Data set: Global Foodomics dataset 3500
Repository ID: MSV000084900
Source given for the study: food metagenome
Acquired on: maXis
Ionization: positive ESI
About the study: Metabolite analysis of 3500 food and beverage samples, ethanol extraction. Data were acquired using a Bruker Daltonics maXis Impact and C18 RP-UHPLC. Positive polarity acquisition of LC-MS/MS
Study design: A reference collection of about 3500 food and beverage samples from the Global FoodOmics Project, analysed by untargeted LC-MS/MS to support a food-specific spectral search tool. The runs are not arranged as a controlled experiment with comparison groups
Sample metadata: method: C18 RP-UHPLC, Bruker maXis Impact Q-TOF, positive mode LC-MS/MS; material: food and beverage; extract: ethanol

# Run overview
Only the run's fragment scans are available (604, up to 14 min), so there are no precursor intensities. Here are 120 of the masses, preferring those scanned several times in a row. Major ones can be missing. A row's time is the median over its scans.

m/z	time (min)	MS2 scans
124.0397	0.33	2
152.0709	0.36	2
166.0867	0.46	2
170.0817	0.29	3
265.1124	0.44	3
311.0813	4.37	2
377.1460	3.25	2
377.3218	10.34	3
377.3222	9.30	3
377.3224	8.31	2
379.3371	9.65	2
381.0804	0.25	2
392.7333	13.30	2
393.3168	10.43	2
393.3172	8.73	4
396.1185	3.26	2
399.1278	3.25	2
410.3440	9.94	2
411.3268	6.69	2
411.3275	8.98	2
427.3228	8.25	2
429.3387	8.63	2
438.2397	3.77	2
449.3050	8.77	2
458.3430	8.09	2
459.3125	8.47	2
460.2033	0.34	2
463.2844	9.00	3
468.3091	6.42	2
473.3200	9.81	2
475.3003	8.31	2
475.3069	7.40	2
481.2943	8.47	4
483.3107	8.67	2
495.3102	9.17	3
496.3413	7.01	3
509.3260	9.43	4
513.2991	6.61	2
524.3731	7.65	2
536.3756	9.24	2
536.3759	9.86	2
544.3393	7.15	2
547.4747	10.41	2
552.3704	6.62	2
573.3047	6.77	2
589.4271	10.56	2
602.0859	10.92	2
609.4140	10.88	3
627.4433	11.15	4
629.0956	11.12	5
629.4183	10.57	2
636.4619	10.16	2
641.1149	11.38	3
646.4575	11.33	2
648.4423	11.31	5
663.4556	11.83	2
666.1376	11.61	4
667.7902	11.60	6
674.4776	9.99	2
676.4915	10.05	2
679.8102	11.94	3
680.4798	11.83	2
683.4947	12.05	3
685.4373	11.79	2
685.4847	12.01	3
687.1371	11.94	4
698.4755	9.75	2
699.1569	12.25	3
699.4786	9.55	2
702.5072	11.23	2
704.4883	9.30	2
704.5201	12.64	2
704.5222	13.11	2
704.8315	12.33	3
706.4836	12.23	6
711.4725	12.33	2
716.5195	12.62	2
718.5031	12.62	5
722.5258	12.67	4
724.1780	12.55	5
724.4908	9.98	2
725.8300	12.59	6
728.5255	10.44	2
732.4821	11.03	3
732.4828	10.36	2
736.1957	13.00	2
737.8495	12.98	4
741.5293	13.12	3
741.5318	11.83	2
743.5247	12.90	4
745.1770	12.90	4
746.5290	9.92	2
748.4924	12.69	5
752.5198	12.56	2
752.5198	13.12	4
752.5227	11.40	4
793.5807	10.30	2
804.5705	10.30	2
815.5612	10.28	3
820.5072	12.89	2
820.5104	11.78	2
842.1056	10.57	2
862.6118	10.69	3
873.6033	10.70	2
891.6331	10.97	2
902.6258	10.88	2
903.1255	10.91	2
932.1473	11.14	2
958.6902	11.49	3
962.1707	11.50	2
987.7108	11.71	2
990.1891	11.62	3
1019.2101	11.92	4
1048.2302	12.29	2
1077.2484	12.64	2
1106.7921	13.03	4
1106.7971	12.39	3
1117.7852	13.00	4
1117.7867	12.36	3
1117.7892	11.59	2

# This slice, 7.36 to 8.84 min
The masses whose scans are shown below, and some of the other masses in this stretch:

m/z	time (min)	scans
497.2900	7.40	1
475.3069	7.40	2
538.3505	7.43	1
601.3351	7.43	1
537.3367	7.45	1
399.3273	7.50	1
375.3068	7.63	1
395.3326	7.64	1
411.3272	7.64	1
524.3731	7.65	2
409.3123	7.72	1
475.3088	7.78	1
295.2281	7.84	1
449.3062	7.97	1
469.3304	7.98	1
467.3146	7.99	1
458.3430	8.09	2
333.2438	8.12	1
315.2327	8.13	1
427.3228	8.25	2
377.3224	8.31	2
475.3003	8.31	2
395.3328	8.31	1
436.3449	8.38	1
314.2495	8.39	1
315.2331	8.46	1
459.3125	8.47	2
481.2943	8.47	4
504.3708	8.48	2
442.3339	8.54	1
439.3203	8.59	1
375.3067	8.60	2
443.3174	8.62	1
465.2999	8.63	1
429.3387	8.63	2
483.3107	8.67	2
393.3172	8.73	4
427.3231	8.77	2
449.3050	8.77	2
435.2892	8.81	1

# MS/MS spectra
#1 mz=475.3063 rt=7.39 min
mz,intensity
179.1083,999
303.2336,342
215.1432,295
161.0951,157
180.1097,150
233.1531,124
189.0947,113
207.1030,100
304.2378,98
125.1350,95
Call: Ion C28H43O6+, likely [M+H]+ of C28H42O6; structure open. Class: Prenol lipids. This ion alone may not settle the call.
Peaks:
  m/z 179.1083 C11H15O2+
  m/z 207.1030 C12H15O3+
  m/z 215.1432 C15H19O+
  m/z 303.2336 C20H31O2+

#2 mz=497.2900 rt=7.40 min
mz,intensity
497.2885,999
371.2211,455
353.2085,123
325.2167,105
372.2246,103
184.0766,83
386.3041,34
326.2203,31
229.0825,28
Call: Appears at about the same time as scan 1, and together they fit one molecule, C28H42O6, as [M+H]+ there and [M+Na]+ here. That would make the ion C28H42NaO6+.
Peaks:
  m/z 353.2085 C21H30NaO3+
  m/z 497.2885 C28H42NaO6+ (precursor)

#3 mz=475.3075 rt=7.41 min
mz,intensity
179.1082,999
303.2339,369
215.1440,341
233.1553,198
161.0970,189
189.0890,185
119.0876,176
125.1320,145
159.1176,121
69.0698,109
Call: Tentative composition C28H43O6+.
Peaks:
  m/z 69.0698 C5H9+
  m/z 125.1320 C9H17+
  m/z 159.1176 C12H15+
  m/z 161.0970 C11H13O+
  m/z 179.1082 C11H15O2+
  m/z 215.1440 C15H19O+
  m/z 233.1553 C15H21O2+
  m/z 303.2339 C20H31O2+

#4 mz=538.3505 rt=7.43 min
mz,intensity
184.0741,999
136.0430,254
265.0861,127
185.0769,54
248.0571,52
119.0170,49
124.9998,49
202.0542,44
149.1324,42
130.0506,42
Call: Composition C26H53NO8P+; not identified further. Class: Glycerophospholipids.
Peaks:
  m/z 124.9998 C2H6O4P+
  m/z 130.0506 C5H8NO3+
  m/z 149.1324 C11H17+
  m/z 184.0741 C5H15NO4P+

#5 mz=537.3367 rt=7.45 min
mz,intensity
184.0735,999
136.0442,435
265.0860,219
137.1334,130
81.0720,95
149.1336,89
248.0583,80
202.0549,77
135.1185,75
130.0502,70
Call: Fragments with one fitting formula: 149.1336 C11H17+, 137.1334 C10H17+, 130.0502 C5H8NO3+. Formula: undetermined. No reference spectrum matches.

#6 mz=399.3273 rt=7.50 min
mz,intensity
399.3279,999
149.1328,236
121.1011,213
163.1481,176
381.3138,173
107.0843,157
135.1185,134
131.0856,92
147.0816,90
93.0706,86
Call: Composition C27H43O2+; not identified further.
Peaks:
  m/z 93.0706 C7H9+
  m/z 121.1011 C9H13+
  m/z 131.0856 C10H11+
  m/z 147.0816 C10H11O+
  m/z 149.1328 C11H17+
  m/z 163.1481 C12H19+
  m/z 399.3279 C27H43O2+ (precursor)
Structure candidates, most likely first:
  Calcitriol, C=C1C(=CC=C2CCCC3(C)C2CCC3C(C)CCCC(C)(C)O)CC(O)CC1O as [M+H-H2O]+ 0.11
  CC(C)C(C)C=CC(C)C1CCC2C(=CC=C3CC(O)CCC3=O)CCCC21C as [M+H]+ 0.07
  CC1=C(C=CC2=CCCC3(C)C2CCC3C(C)CCCC(C)C)CC(O)CC1=O as [M+H]+ 0.06
  C=C1CCC(O)C(O)C1=CC=C1CCCC2(C)C1CCC2C(C)CCCC(C)(C)O as [M+H-H2O]+ 0.05
  none of these 0.71

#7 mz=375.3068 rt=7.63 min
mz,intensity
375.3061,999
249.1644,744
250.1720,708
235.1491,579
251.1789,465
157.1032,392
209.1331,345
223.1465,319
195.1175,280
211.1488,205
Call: Formula candidates: C28H39+ 0.26. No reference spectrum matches.

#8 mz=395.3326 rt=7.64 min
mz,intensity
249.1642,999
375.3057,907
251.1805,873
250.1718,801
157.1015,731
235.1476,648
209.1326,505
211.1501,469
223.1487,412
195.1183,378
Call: Formula candidates: C28H43O+ 0.87. If C28H43O+: fragment formulas: 251.1805 C19H23+, 223.1487 C17H19+, 209.1326 C16H17+, 195.1183 C15H15+, 157.1015 C12H13+. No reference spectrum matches.

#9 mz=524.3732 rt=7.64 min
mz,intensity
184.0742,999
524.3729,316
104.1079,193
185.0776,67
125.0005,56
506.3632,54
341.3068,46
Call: [M+H]+ of LPC 18:0, C26H54NO7P (rule-based lipid annotation).
Peaks:
  m/z 104.1079 C5H14NO+
  m/z 125.0005 C2H6O4P+
  m/z 184.0742 C5H15NO4P+
  m/z 341.3068 C21H41O3+
  m/z 506.3632 C26H53NO6P+
  m/z 524.3729 C26H55NO7P+ (precursor)

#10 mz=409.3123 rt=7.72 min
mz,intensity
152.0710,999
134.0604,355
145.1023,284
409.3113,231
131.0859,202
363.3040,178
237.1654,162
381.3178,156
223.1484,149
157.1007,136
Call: Mass differences fit CO to 381.3178. Fragments with one fitting formula: 145.1023 C11H13+, 131.0859 C10H11+. Formula: undetermined. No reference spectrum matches.

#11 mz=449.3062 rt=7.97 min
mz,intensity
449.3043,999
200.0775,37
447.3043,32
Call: Tentative composition C28H42NaO3+. This ion alone may not settle the call.

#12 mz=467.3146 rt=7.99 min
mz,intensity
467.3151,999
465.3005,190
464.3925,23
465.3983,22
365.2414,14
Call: Tentative composition C28H44NaO4+.

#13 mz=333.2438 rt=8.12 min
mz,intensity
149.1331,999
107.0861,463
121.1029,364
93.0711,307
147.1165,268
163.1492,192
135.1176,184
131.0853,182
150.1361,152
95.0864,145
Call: Composition C21H33O3+; not identified further.
Peaks:
  m/z 93.0711 C7H9+
  m/z 95.0864 C7H11+
  m/z 107.0861 C8H11+
  m/z 131.0853 C10H11+
  m/z 135.1176 C10H15+
  m/z 147.1165 C11H15+
  m/z 149.1331 C11H17+
  m/z 163.1492 C12H19+
Structure candidates for C21H32O3 [M+H]+, most likely first:
  Demethylincisterol A3, CC(C)C(C)C=CC(C)C1CCC2C3=CC(=O)OC3(O)CCC21C 0.32
  Fusariumin C, CCC(C)C(C)C=CC(C)C1CCC2=C(C(=O)O)C(=O)CCC21C 0.05
  none of these 0.63

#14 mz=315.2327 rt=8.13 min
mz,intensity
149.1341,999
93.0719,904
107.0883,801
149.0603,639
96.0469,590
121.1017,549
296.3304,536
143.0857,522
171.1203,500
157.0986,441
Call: Composition C21H31O2+; not identified further. This ion alone may not settle the call. Much of the strong signal is not assigned to this ion.

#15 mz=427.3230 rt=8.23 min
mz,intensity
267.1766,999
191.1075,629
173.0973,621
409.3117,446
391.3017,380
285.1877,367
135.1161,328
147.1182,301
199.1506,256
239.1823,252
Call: Composition C28H43O3+; not identified further.
Peaks:
  m/z 147.1182 C11H15+
  m/z 173.0973 C12H13O+
  m/z 191.1075 C12H15O2+
  m/z 267.1766 C19H23O+
  m/z 391.3017 C28H39O+
  m/z 409.3117 C28H41O2+

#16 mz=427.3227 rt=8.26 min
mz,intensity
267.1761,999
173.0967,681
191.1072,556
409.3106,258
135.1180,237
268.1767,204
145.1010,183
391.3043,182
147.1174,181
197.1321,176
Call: Composition C28H43O3+; not identified further. Class: Steroids and steroid derivatives.
Peaks:
  m/z 135.1180 C10H15+
  m/z 145.1010 C11H13+
  m/z 147.1174 C11H15+
  m/z 173.0967 C12H13O+
  m/z 191.1072 C12H15O2+
  m/z 267.1761 C19H23O+
  m/z 409.3106 C28H41O2+

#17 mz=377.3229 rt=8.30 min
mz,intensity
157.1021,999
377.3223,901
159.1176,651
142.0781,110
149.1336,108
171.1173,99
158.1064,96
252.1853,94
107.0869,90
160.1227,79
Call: Tentative composition C28H41+.
Peaks:
  m/z 107.0869 C8H11+
  m/z 142.0781 C11H10+•
  m/z 149.1336 C11H17+
  m/z 157.1021 C12H13+
  m/z 159.1176 C12H15+
  m/z 171.1173 C13H15+
  m/z 377.3223 C28H41+ (precursor)

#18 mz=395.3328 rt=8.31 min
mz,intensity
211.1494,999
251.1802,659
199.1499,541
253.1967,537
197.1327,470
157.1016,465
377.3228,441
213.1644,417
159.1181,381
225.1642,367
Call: Composition C28H43O+; not identified further.
Peaks:
  m/z 157.1016 C12H13+
  m/z 159.1181 C12H15+
  m/z 197.1327 C15H17+
  m/z 199.1499 C15H19+
  m/z 211.1494 C16H19+
  m/z 213.1644 C16H21+
  m/z 225.1642 C17H21+
  m/z 251.1802 C19H23+
  m/z 253.1967 C19H25+
  m/z 377.3228 C28H41+
Structure candidates, most likely first:
  Cerevisterol, CC(C)C(C)C=CC(C)C1CCC2C3=CC(O)C4(O)CC(O)CCC4(C)C3CCC21C as [M+H-2H2O]+ 0.16
  ergosta-5,7,22,24(28)-tetraen-3beta-ol, C=C(C=CC(C)C1CCC2C3=CC=C4CC(O)CCC4(C)C3CCC21C)C(C)C as [M+H]+ 0.14
  2beta,3beta,12alpha-trihydroxyergosta-7,22-diene, CC(C)C(C)C=CC(C)C1CCC2C3=CCC4CC(O)C(O)CC4(C)C3CC(O)C21C as [M+H-2H2O]+ 0.06
  none of these 0.64

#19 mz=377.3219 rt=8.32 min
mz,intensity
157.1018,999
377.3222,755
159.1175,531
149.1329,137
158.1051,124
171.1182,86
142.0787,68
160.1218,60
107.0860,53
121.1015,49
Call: Tentative composition C28H41+.
Peaks:
  m/z 107.0860 C8H11+
  m/z 121.1015 C9H13+
  m/z 149.1329 C11H17+
  m/z 157.1018 C12H13+
  m/z 159.1175 C12H15+
  m/z 171.1182 C13H15+
  m/z 377.3222 C28H41+ (precursor)

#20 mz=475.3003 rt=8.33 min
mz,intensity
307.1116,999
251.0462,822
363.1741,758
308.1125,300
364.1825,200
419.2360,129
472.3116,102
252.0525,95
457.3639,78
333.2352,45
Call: Ion C28H44O4P+, likely [M+H]+ of C28H43O4P; structure open. Class: Organic phosphoric acids and derivatives.
Peaks:
  m/z 307.1116 C16H20O4P+
  m/z 363.1741 C20H28O4P+
  m/z 364.1825 C20H29O4P+•
  m/z 419.2360 C24H36O4P+

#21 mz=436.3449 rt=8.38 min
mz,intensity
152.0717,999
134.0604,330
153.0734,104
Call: Fragments with one fitting formula: 152.0717 C8H10NO2+. Formula candidates: C26H46NO4+ 0.16. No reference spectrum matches.

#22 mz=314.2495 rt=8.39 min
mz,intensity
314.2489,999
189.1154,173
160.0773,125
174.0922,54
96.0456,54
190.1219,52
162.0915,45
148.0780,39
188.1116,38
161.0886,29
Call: Tentative composition C21H32NO+.
Peaks:
  m/z 96.0456 C5H6NO+
  m/z 162.0915 C10H12NO+
  m/z 174.0922 C11H12NO+
  m/z 189.1154 C12H15NO+•
  m/z 314.2489 C21H32NO+ (precursor)
Structure candidates for C21H31NO [M+H]+, most likely first:
  1-methyl-2-undecylquinolin-4-one, CCCCCCCCCCCc1cc(=O)c2ccccc2n1C 0.13
  none of these 0.87

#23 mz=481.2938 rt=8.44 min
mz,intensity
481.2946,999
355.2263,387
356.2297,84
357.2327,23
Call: Ion C28H42NaO5+, likely [M+Na]+ of C28H42O5; structure open.

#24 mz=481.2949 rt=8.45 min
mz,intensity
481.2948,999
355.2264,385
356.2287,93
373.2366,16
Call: Ion C28H42NaO5+, likely [M+Na]+ of C28H42O5; structure open.
Peaks:
  m/z 373.2366 C21H34NaO4+
  m/z 481.2948 C28H42NaO5+ (precursor)

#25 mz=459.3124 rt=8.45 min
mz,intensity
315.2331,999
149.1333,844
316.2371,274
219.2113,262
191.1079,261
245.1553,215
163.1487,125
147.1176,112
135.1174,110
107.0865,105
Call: Appears at about the same time as scan 23, and together they fit one molecule, C28H42O5, as [M+Na]+ there and [M+H]+ here. That would make the ion C28H43O5+.
Peaks:
  m/z 107.0865 C8H11+
  m/z 135.1174 C10H15+
  m/z 147.1176 C11H15+
  m/z 149.1333 C11H17+
  m/z 163.1487 C12H19+
  m/z 191.1079 C12H15O2+
  m/z 219.2113 C16H27+
  m/z 245.1553 C16H21O2+
  m/z 315.2331 C21H31O2+
Structure candidates for C28H42O5 [M+H]+, most likely first:
  Chaxine B, CC(C)C(C)C=CC(C)C1CCC2C(=CC(=O)OC3(C)CCC(O)CC3=O)C(=O)CCC21C 0.19
  none of these 0.81

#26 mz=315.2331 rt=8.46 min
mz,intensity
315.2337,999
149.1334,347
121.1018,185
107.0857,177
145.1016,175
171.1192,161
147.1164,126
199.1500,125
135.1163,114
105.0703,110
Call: Composition C21H31O2+; not identified further.
Peaks:
  m/z 105.0703 C8H9+
  m/z 107.0857 C8H11+
  m/z 121.1018 C9H13+
  m/z 145.1016 C11H13+
  m/z 147.1164 C11H15+
  m/z 149.1334 C11H17+
  m/z 315.2337 C21H31O2+ (precursor)

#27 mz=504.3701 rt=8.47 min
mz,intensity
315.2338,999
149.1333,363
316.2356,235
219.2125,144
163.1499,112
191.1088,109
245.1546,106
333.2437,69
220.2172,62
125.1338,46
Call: Ion C30H50NO5+, likely [M+NH4]+ of C30H46O5; structure open.
Peaks:
  m/z 125.1338 C9H17+
  m/z 149.1333 C11H17+
  m/z 219.2125 C16H27+
  m/z 245.1546 C16H21O2+
  m/z 315.2338 C21H31O2+
  m/z 333.2437 C21H33O3+

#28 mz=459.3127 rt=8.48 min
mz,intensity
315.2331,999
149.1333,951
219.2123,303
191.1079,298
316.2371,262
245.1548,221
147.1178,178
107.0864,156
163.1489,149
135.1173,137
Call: Appears at about the same time as scan 23, and the two masses fit one molecule, C28H42O5, as [M+Na]+ there and [M+H]+ here. The ion is then C28H43O5+.
Peaks:
  m/z 107.0864 C8H11+
  m/z 135.1173 C10H15+
  m/z 147.1178 C11H15+
  m/z 149.1333 C11H17+
  m/z 163.1489 C12H19+
  m/z 191.1079 C12H15O2+
  m/z 219.2123 C16H27+
  m/z 245.1548 C16H21O2+
  m/z 315.2331 C21H31O2+
Structure candidates for C28H42O5 [M+H]+, most likely first:
  Chaxine B, CC(C)C(C)C=CC(C)C1CCC2C(=CC(=O)OC3(C)CCC(O)CC3=O)C(=O)CCC21C 0.19
  none of these 0.81

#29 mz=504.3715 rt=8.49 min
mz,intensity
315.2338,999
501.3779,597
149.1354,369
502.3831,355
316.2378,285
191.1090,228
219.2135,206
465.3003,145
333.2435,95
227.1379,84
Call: Composition C30H50NO5+; not identified further. A better scan would help confirm this. Much of the strong signal is not assigned to this ion.

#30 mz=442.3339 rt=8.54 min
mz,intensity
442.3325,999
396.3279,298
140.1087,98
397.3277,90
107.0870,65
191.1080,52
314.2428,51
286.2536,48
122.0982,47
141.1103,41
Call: Tentative composition C28H44NO3+.

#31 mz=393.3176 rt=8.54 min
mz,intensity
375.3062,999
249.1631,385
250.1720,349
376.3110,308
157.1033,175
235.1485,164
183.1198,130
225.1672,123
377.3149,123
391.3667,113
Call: Tentative composition C28H41O+. A better scan would help confirm this.
Peaks:
  m/z 235.1485 C18H19+
  m/z 250.1720 C19H22+•
  m/z 375.3062 C28H39+

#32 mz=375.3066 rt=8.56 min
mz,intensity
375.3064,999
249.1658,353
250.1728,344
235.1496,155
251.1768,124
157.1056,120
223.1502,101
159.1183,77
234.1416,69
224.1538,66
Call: Formula candidates: C28H39+ 0.74. If C28H39+: fragments: 249.1658 C19H21+, 235.1496 C18H19+, 223.1502 C17H19+, 159.1183 C12H15+. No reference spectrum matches.

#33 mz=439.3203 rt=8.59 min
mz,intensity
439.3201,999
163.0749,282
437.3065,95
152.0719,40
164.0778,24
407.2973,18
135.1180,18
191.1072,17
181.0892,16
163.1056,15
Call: Fragments with one fitting formula: 152.0719 C8H10NO2+, 135.1180 C10H15+. Formula: undetermined. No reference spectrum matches.

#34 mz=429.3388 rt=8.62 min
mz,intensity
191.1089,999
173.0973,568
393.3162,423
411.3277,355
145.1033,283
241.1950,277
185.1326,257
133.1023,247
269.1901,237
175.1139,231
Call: Ion C28H45O3+, likely [M+H]+ of C28H44O3; structure open.
Peaks:
  m/z 133.1023 C10H13+
  m/z 173.0973 C12H13O+
  m/z 185.1326 C14H17+
  m/z 241.1950 C18H25+
  m/z 269.1901 C19H25O+
  m/z 393.3162 C28H41O+
  m/z 411.3277 C28H43O2+
Structure candidates for C28H44O3 [M+H]+, most likely first:
  Ergosterol peroxide, CC(C)C(C)C=CC(C)C1CCC2C1(C)CCC1C23C=CC2(CC(O)CCC12C)OO3 0.24
  3beta,5alpha-dihydroxyergosta-7,22-dien-6-one, CC(C)C(C)C=CC(C)C1CCC2C3=CC(=O)C4(O)CC(O)CCC4(C)C3CCC21C 0.22
  Ananstrep C, CC(C)C(C)C=CC(C)C1CCC2C3=C(CCC21C)C1(C)CCC(O)CC12OC2C3O 0.07
  none of these 0.47

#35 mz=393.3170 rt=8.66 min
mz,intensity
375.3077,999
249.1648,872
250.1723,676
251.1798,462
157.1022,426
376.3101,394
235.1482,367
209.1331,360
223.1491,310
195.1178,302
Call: Tentative composition C28H41O+.
Peaks:
  m/z 157.1022 C12H13+
  m/z 195.1178 C15H15+
  m/z 209.1331 C16H17+
  m/z 223.1491 C17H19+
  m/z 235.1482 C18H19+
  m/z 249.1648 C19H21+
  m/z 250.1723 C19H22+•
  m/z 251.1798 C19H23+
  m/z 375.3077 C28H39+

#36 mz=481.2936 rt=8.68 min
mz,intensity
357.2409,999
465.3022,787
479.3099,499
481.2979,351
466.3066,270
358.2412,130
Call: Tentative composition C28H42NaO5+. This ion alone may not settle the call.

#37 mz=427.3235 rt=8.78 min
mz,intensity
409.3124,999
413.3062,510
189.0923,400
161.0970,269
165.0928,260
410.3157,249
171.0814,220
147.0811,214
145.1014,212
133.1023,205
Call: Composition C28H43O3+; not identified further.
Peaks:
  m/z 133.1023 C10H13+
  m/z 145.1014 C11H13+
  m/z 147.0811 C10H11O+
  m/z 161.0970 C11H13O+
  m/z 171.0814 C12H11O+
  m/z 189.0923 C12H13O2+
  m/z 409.3124 C28H41O2+
  m/z 413.3062 C27H41O3+

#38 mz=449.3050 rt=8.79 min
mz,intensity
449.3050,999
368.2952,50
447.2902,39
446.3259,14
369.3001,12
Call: Composition C28H42NaO3+; not identified further. This ion alone may not settle the call.

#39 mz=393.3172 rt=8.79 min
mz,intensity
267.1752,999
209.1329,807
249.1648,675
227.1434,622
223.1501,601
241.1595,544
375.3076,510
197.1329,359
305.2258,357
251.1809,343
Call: Tentative composition C28H41O+.
Peaks:
  m/z 197.1329 C15H17+
  m/z 209.1329 C16H17+
  m/z 223.1501 C17H19+
  m/z 227.1434 C16H19O+
  m/z 241.1595 C17H21O+
  m/z 249.1648 C19H21+
  m/z 251.1809 C19H23+
  m/z 267.1752 C19H23O+
  m/z 375.3076 C28H39+

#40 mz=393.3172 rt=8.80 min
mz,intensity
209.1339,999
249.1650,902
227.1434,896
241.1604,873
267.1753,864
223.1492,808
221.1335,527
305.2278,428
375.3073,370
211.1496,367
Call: Tentative composition C28H41O+.
Peaks:
  m/z 209.1339 C16H17+
  m/z 211.1496 C16H19+
  m/z 221.1335 C17H17+
  m/z 223.1492 C17H19+
  m/z 227.1434 C16H19O+
  m/z 241.1604 C17H21O+
  m/z 249.1650 C19H21+
  m/z 267.1753 C19H23O+
  m/z 305.2278 C23H29+
  m/z 375.3073 C28H39+

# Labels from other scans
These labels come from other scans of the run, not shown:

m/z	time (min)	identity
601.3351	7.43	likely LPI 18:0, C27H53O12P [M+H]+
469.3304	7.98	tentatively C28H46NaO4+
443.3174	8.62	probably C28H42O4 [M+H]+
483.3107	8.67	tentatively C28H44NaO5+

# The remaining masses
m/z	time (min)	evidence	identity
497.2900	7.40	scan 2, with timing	probably [M+Na]+ of the molecule that gives 475.3069 (C28H42O6)
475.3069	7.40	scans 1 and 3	probably C28H42O6 [M+H]+
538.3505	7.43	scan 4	C26H53NO8P+
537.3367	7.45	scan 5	unknown
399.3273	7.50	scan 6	C27H43O2+
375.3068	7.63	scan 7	unknown
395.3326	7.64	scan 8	unknown
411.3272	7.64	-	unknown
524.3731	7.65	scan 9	LPC 18:0, C26H54NO7P [M+H]+
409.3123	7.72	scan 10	unknown
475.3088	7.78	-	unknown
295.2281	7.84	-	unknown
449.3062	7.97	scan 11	tentatively C28H42NaO3+
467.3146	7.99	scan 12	tentatively C28H44NaO4+
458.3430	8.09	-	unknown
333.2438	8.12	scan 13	C21H33O3+
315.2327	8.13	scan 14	probably C21H31O2+ (the spectrum may be mixed)
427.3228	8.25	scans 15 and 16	C28H43O3+
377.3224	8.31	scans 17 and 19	tentatively C28H41+
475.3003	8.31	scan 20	probably C28H43O4P [M+H]+
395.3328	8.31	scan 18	C28H43O+
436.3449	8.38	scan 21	unknown
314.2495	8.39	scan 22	tentatively C21H32NO+
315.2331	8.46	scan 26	C21H31O2+
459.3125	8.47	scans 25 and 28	probably C28H42O5 [M+H]+
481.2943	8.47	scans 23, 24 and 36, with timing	probably [M+Na]+ of the molecule that gives 459.3125 (C28H42O5)
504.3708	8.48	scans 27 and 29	probably C30H46O5 [M+NH4]+
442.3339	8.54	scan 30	tentatively C28H44NO3+
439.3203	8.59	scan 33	unknown
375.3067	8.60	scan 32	unknown
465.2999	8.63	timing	probably [M+Na]+ of the molecule that gives 443.3174 (C28H42O4)
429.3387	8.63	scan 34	probably C28H44O3 [M+H]+
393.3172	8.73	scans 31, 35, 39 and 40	tentatively C28H41O+
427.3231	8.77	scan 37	C28H43O3+
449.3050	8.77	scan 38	probably C28H42NaO3+
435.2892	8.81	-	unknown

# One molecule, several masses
- At 7.40 min, 2 masses probably come from one molecule, C28H42O6: 475.3069 [M+H]+ and 497.2900 [M+Na]+.
- At 8.47 min, 2 masses probably come from one molecule, C28H42O5: 459.3125 [M+H]+ and 481.2943 [M+Na]+.
- At 8.62 min, 2 masses probably come from one molecule, C28H42O4: 443.3174 [M+H]+ and 465.2999 [M+Na]+.